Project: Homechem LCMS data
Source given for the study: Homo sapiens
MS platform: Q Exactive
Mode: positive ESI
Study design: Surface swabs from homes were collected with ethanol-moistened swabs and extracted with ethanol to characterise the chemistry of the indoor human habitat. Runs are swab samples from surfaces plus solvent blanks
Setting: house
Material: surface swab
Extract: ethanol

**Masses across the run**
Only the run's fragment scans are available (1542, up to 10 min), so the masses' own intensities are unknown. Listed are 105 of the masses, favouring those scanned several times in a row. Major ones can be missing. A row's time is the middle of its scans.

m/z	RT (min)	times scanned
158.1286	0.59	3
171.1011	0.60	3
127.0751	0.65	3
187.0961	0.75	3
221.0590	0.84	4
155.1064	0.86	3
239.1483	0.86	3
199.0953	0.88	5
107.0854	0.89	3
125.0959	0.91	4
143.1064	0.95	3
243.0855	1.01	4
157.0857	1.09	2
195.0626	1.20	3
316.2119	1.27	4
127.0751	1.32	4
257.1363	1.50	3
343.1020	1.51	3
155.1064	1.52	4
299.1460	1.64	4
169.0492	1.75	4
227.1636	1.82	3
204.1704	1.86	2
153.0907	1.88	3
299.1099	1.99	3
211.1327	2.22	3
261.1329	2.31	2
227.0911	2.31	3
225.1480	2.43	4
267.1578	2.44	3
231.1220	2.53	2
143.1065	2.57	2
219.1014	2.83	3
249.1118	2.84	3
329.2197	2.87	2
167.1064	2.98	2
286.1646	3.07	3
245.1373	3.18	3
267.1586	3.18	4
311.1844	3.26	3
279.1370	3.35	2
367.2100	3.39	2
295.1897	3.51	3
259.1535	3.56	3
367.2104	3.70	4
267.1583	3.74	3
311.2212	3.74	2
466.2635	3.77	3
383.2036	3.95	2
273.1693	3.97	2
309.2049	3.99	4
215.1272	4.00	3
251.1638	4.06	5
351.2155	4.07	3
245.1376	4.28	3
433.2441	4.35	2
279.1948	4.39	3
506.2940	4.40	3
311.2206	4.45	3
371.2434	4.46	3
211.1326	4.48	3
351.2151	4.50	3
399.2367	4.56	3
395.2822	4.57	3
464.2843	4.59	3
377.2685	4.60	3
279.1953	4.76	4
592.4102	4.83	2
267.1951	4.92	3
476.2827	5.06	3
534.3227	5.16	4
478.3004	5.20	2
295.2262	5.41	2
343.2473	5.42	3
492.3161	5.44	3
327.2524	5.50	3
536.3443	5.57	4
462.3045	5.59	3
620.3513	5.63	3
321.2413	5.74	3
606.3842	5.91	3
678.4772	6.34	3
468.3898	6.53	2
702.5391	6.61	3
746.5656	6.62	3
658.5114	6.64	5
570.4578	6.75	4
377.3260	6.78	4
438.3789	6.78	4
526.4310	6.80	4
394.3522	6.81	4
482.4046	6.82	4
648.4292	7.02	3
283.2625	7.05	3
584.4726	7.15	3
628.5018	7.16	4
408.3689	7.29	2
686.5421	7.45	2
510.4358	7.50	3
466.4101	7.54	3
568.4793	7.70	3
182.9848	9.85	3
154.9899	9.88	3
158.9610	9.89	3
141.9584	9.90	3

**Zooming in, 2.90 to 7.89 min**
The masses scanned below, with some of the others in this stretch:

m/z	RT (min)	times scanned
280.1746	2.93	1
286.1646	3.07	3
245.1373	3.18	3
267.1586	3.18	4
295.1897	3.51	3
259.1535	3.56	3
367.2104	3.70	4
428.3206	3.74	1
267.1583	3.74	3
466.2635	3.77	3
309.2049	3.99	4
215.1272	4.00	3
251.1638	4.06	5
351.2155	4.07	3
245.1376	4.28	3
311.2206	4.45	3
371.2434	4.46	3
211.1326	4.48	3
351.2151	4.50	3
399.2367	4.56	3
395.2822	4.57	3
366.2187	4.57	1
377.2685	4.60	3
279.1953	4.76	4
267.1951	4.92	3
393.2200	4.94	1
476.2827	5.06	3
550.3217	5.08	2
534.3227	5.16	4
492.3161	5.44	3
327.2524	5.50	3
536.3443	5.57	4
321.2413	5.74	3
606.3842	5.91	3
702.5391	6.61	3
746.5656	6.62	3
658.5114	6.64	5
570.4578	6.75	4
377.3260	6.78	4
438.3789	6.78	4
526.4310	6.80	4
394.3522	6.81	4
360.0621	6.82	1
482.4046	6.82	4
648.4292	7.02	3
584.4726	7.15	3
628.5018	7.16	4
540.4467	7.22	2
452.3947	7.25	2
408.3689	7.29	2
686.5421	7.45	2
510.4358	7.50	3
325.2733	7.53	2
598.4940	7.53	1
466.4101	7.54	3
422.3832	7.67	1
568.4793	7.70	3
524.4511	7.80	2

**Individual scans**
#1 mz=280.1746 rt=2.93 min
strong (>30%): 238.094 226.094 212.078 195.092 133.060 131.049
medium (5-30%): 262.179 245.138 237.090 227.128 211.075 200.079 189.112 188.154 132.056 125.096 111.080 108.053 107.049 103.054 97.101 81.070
The ion is C12H26NO6+. This scan alone may not settle the call.

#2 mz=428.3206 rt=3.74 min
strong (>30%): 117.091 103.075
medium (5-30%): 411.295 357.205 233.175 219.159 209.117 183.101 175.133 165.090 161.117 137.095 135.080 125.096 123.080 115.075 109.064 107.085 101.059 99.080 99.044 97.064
Ion formula probably C20H46NO8+.
Fragment ions:
- 97.064: C6H9O+
- 99.044: C5H7O2+
- 99.080: C6H11O+
- 101.059: C5H9O2+
- 103.075: C5H11O2+
- 107.085: C8H11+
- 109.064: C7H9O+
- 115.075: C6H11O2+
- 117.091: C6H13O2+
- 123.080: C8H11O+
- 137.095: C9H13O+
- 161.117: C8H17O3+
- 165.090: C10H13O2+
- 175.133: C9H19O3+
- 183.101: C10H15O3+
- 209.117: C12H17O3+
- 219.159: C11H23O4+
- 233.175: C12H25O4+
- 411.295: C20H43O8+ (NH3 lost)

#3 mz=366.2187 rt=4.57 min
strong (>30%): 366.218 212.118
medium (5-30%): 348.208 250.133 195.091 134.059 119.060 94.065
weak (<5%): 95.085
Ion C22H28N3O2+, likely [M+H]+ of C22H27N3O2; structure open. Likely class: Benzene and substituted derivatives.
Fragment ions:
- 94.065: C6H8N+
- 95.085: C7H11+
- 119.060: C7H7N2+
- 134.059: C8H8NO+
- 195.091: C13H11N2+
- 212.118: C13H14N3+
- 250.133: C16H16N3+
- 348.208: C22H26N3O+ (H2O lost)
- 366.218: precursor

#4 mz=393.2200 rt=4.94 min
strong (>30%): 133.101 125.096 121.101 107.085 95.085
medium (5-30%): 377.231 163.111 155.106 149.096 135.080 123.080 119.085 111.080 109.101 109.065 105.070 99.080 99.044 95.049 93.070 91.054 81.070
Low-mass fragments fit 155.106 C9H15O2+, 149.096 C10H13O+, 133.101 C10H13+, 123.080 C8H11O+, 121.101 C9H13+, 119.085 C9H11+, 111.080 C7H11O+, 109.101 C8H13+, 109.065 C7H9O+, 107.085 C8H11+, 105.070 C8H9+, 99.044 C5H7O2+, 95.085 C7H11+, 95.049 C6H7O+, 93.070 C7H9+, 91.054 C7H7+, 81.070 C6H9+. Possible markers: 91.054 (benzyl or tropylium). No formula scored well. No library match.

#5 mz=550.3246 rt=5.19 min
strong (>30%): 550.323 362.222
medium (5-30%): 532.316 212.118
Candidate ion formulas, none certain: C32H44N3O5+ 0.13. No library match.

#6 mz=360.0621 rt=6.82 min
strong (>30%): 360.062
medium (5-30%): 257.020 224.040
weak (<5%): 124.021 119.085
Ion formula probably C20H14N3S2+.
Fragment ions:
- 124.021: C6H6NS+
- 224.040: C13H8N2S+•
- 257.020: C13H9N2S2+
- 360.062: precursor

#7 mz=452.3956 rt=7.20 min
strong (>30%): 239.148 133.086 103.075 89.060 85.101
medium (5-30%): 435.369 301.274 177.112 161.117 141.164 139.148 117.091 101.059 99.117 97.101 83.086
[M+NH4]+ of C24H50O6; a weak lead is CCCCCCCCCCCCCCOCCOCCOCCOCCOCCO or something close to it.
Fragment ions:
- 83.086: C6H11+
- 85.101: C6H13+
- 97.101: C7H13+
- 99.117: C7H15+
- 101.059: C5H9O2+
- 103.075: C5H11O2+
- 117.091: C6H13O2+
- 139.148: C10H19+
- 141.164: C10H21+
- 161.117: C8H17O3+
- 239.148: C10H23O6+

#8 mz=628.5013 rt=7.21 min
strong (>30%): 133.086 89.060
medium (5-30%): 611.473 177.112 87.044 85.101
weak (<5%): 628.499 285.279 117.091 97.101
[M+NH4]+ of C32H66O10; a weak lead is CCCCCCCCCCCCCCOCCOCCOCCOCCOCCOCCOCCOCCOCCO or something close to it.
Fragment ions:
- 85.101: C6H13+
- 87.044: C4H7O2+
- 89.060: C4H9O2+
- 97.101: C7H13+
- 117.091: C6H13O2+
- 133.086: C6H13O3+
- 177.112: C8H17O4+
- 285.279: C18H37O2+
- 611.473: C32H67O10+ (NH3 lost)
- 628.499: precursor

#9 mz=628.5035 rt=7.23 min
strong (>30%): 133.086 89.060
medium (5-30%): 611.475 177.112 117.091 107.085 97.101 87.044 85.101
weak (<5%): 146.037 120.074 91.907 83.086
Low-mass fragments fit 133.086 C6H13O3+, 117.091 C6H13O2+, 107.085 C8H11+, 97.101 C7H13+, 89.060 C4H9O2+, 87.044 C4H7O2+, 85.101 C6H13+. Possible markers: 133.086 (polyethylene glycol unit), 89.060 (polyethylene glycol unit). No formula scored well. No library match.

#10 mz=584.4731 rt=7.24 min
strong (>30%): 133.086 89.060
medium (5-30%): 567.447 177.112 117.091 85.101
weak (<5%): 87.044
[M+NH4]+ of C30H62O9; a weak lead is CCCCCCCCCCCCCCOCCOCCOCCOCCOCCOCCOCCOCCO or something close to it.
Fragment ions:
- 85.101: C6H13+
- 87.044: C4H7O2+
- 89.060: C4H9O2+
- 117.091: C6H13O2+
- 133.086: C6H13O3+
- 177.112: C8H17O4+
- 567.447: C30H63O9+ (NH3 lost)

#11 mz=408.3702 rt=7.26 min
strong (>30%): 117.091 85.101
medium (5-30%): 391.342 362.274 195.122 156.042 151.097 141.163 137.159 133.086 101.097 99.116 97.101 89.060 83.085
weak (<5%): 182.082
Ion C22H50NO5+, likely [M+NH4]+ of C22H46O5; structure open.
Fragment ions:
- 83.085: C6H11+
- 85.101: C6H13+
- 97.101: C7H13+
- 99.116: C7H15+
- 117.091: C6H13O2+
- 141.163: C10H21+
- 151.097: C6H15O4+
- 195.122: C8H19O5+
- 391.342: C22H47O5+ (NH3 lost)
Chance of each structure for C22H46O5 [M+NH4]+:
- CCCCCCCCCCOCC(C)OCC(C)OCC(C)OCC(C)O (0.25)
- 2-[2-[2-(2-tetradecoxyethoxy)ethoxy]ethoxy]ethanol, CCCCCCCCCCCCCCOCCOCCOCCOCCO (0.14)
- 1-[2-[2-[2-(2-butoxyethoxy)ethoxy]ethoxy]ethoxy]decane, CCCCCCCCCCOCCOCCOCCOCCOCCCC (0.10)
- not listed (0.51)

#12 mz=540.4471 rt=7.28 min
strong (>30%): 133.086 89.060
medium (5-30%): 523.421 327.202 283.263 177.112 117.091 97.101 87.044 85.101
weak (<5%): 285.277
[M+NH4]+ of C28H58O8; a weak lead is CCCCCCCCCCCCCCOCCOCCOCCOCCOCCOCCOCCO or something close to it.
Fragment ions:
- 85.101: C6H13+
- 87.044: C4H7O2+
- 97.101: C7H13+
- 117.091: C6H13O2+
- 283.263: C18H35O2+
- 327.202: C14H31O8+
- 523.421: C28H59O8+ (NH3 lost)

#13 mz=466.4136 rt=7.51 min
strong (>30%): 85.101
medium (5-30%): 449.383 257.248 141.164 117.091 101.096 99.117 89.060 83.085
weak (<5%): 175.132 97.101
Low-mass fragments fit 141.164 C10H21+, 117.091 C6H13O2+, 101.096 C6H13O+, 99.117 C7H15+, 89.060 C4H9O2+, 85.101 C6H13+, 83.085 C6H11+. No formula scored well. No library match.

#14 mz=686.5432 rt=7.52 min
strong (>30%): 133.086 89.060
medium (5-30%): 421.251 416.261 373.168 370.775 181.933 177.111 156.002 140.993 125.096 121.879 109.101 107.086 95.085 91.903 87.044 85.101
Ion C35H76NO11+, likely [M+NH4]+ of C35H72O11; structure open. This scan alone may not settle the call.
Fragment ions:
- 85.101: C6H13+
- 87.044: C4H7O2+
- 89.060: C4H9O2+
- 95.085: C7H11+
- 107.086: C8H11+
- 109.101: C8H13+
- 133.086: C6H13O3+
- 177.111: C8H17O4+
- 373.168: C14H29O11+

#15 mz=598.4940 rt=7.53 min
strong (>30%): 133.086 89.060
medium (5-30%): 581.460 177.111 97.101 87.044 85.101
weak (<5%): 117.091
Low-mass fragments fit 133.086 C6H13O3+, 97.101 C7H13+, 89.060 C4H9O2+, 87.044 C4H7O2+, 85.101 C6H13+. Possible markers: 133.086 (polyethylene glycol unit), 89.060 (polyethylene glycol unit). No formula scored well. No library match.

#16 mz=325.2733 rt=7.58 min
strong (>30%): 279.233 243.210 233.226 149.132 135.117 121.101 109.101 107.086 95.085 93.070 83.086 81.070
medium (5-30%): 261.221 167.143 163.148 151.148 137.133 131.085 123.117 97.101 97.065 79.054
Ion C20H37O3+, likely [M+H]+ of C20H36O3; structure open.
Fragment ions:
- 79.054: C6H7+
- 81.070: C6H9+
- 83.086: C6H11+
- 93.070: C7H9+
- 95.085: C7H11+
- 97.065: C6H9O+
- 97.101: C7H13+
- 107.086: C8H11+
- 109.101: C8H13+
- 121.101: C9H13+
- 123.117: C9H15+
- 131.085: C10H11+
- 135.117: C10H15+
- 137.133: C10H17+
- 149.132: C11H17+
- 151.148: C11H19+
- 163.148: C12H19+
- 167.143: C11H19O+
- 233.226: C17H29+ (C3H8O3 lost)
- 243.210: C18H27+
- 261.221: C18H29O+

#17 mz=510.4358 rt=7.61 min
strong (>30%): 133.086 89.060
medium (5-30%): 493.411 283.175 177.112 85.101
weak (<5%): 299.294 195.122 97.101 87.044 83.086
[M+NH4]+ of C27H56O7; a weak lead is CCCCCCCCCCCCCCCOCCOCCOCCOCCOCCOCCO or something close to it.
Fragment ions:
- 83.086: C6H11+
- 85.101: C6H13+
- 87.044: C4H7O2+
- 97.101: C7H13+
- 195.122: C8H19O5+
- 283.175: C12H27O7+
- 493.411: C27H57O7+ (NH3 lost)

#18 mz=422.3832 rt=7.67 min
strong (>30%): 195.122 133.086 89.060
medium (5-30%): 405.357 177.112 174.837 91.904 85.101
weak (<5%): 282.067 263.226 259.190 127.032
Ion C23H52NO5+, likely [M+NH4]+ of C23H48O5; structure open.
Fragment ions:
- 85.101: C6H13+
- 195.122: C8H19O5+
- 405.357: C23H49O5+ (NH3 lost)
Chance of each structure for C23H48O5 [M+NH4]+:
- 2-[2-[2-(2-pentadecoxyethoxy)ethoxy]ethoxy]ethanol, CCCCCCCCCCCCCCCOCCOCCOCCOCCO (0.52)
- not listed (0.48)

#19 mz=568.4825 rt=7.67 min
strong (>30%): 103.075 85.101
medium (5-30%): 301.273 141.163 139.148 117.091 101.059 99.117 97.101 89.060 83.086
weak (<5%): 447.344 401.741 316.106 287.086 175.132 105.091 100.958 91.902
Low-mass fragments fit 141.163 C10H21+, 139.148 C10H19+, 117.091 C6H13O2+, 103.075 C5H11O2+, 101.059 C5H9O2+, 99.117 C7H15+, 97.101 C7H13+, 89.060 C4H9O2+, 85.101 C6H13+, 83.086 C6H11+. Candidate ion formulas, none certain: C36H62N3O2+ 0.49. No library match.

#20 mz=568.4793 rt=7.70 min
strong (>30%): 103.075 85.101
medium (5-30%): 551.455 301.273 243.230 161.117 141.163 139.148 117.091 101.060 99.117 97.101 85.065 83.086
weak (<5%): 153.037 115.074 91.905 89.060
[M+NH4]+ of C30H62O8; a weak lead is CCCCCCCCCCCCOCC(C)OCC(C)OCC(C)OCC(C)OCCOCCOCCO or something close to it. Likely class: Organooxygen compounds.
Fragment ions:
- 83.086: C6H11+
- 85.065: C5H9O+
- 85.101: C6H13+
- 97.101: C7H13+
- 99.117: C7H15+
- 101.060: C5H9O2+
- 103.075: C5H11O2+
- 115.074: C6H11O2+
- 117.091: C6H13O2+
- 139.148: C10H19+
- 141.163: C10H21+
- 161.117: C8H17O3+
- 301.273: C18H37O3+

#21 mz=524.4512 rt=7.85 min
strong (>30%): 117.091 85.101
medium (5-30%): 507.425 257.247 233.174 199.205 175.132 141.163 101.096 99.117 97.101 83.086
Ion C28H62NO7+, likely [M+NH4]+ of C28H58O7; structure open.
Fragment ions:
- 83.086: C6H11+
- 85.101: C6H13+
- 97.101: C7H13+
- 99.117: C7H15+
- 101.096: C6H13O+
- 117.091: C6H13O2+
- 141.163: C10H21+
- 175.132: C9H19O3+
- 199.205: C13H27O+
- 233.174: C12H25O4+
- 257.247: C16H33O2+
- 507.425: C28H59O7+ (NH3 lost)
Chance of each structure for C28H58O7 [M+NH4]+:
- CCCCCCCCCCOCC(C)OCC(C)OCC(C)OCC(C)OCC(C)OCC(C)O (in silico) (0.22)
- not listed (0.78)

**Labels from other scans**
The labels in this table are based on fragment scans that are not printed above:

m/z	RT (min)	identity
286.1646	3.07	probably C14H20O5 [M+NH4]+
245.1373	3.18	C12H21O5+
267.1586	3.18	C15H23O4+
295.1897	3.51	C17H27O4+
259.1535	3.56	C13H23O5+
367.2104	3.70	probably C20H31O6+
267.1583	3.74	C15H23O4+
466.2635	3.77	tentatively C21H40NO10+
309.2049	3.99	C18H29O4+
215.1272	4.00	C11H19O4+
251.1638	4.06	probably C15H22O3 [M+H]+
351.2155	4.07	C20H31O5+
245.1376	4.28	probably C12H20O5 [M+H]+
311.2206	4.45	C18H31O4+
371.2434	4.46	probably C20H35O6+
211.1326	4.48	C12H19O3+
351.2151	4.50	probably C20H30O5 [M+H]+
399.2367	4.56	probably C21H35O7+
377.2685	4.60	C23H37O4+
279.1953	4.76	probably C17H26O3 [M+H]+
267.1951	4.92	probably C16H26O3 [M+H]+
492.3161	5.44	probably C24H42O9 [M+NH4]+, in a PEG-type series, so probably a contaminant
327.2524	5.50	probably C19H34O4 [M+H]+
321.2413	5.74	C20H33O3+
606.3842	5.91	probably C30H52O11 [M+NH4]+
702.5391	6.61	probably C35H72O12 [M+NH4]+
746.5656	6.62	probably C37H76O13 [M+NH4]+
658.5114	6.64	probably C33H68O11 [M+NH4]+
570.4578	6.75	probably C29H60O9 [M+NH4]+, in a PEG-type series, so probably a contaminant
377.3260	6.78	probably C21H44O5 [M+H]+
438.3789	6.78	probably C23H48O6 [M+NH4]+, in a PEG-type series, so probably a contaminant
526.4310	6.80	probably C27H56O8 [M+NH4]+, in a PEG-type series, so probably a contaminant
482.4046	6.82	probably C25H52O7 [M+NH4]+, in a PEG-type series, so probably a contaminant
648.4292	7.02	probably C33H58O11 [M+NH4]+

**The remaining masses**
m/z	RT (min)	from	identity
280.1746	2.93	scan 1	probably C12H26NO6+
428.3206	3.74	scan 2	tentatively C20H46NO8+
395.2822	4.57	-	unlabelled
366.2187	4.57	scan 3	probably C22H27N3O2 [M+H]+
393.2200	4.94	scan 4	unlabelled
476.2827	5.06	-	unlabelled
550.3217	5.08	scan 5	unlabelled
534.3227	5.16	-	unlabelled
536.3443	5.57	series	likely a PEG-type polymer or detergent, one of a series 44.026 Da apart in neutral mass
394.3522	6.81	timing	probably [M+NH4]+ of the molecule that gives 377.3260 (C21H44O5)
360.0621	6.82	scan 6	tentatively C20H14N3S2+
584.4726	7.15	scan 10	tentatively CCCCCCCCCCCCCCOCCOCCOCCOCCOCCOCCOCCOCCO or an isomer, C30H62O9 [M+NH4]+, usually a lab contaminant
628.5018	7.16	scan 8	tentatively CCCCCCCCCCCCCCOCCOCCOCCOCCOCCOCCOCCOCCOCCO or an isomer, C32H66O10 [M+NH4]+, usually a lab contaminant
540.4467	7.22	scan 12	tentatively CCCCCCCCCCCCCCOCCOCCOCCOCCOCCOCCOCCO or an isomer, C28H58O8 [M+NH4]+, usually a lab contaminant
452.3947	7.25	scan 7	tentatively CCCCCCCCCCCCCCOCCOCCOCCOCCOCCO or an isomer, C24H50O6 [M+NH4]+, usually a lab contaminant
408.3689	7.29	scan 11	probably C22H46O5 [M+NH4]+, in a PEG-type series, so probably a contaminant
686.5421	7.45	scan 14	probably C35H72O11 [M+NH4]+, in a PEG-type series, so probably a contaminant
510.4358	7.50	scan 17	tentatively CCCCCCCCCCCCCCCOCCOCCOCCOCCOCCOCCO or an isomer, C27H56O7 [M+NH4]+, usually a lab contaminant
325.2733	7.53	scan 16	probably C20H36O3 [M+H]+
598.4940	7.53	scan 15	unlabelled
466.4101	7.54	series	likely a PEG-type polymer or detergent, one of a series 44.026 Da apart in neutral mass
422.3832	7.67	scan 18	probably C23H48O5 [M+NH4]+, in a PEG-type series, so probably a contaminant
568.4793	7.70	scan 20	tentatively CCCCCCCCCCCCOCC(C)OCC(C)OCC(C)OCC(C)OCCOCCOCCO or an isomer, C30H62O8 [M+NH4]+, usually a lab contaminant
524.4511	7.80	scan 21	probably C28H58O7 [M+NH4]+, in a PEG-type series, so probably a contaminant

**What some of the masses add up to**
- At 6.78 min, 2 masses probably come from one molecule, C21H44O5: 377.3260 [M+H]+ and 394.3522 [M+NH4]+.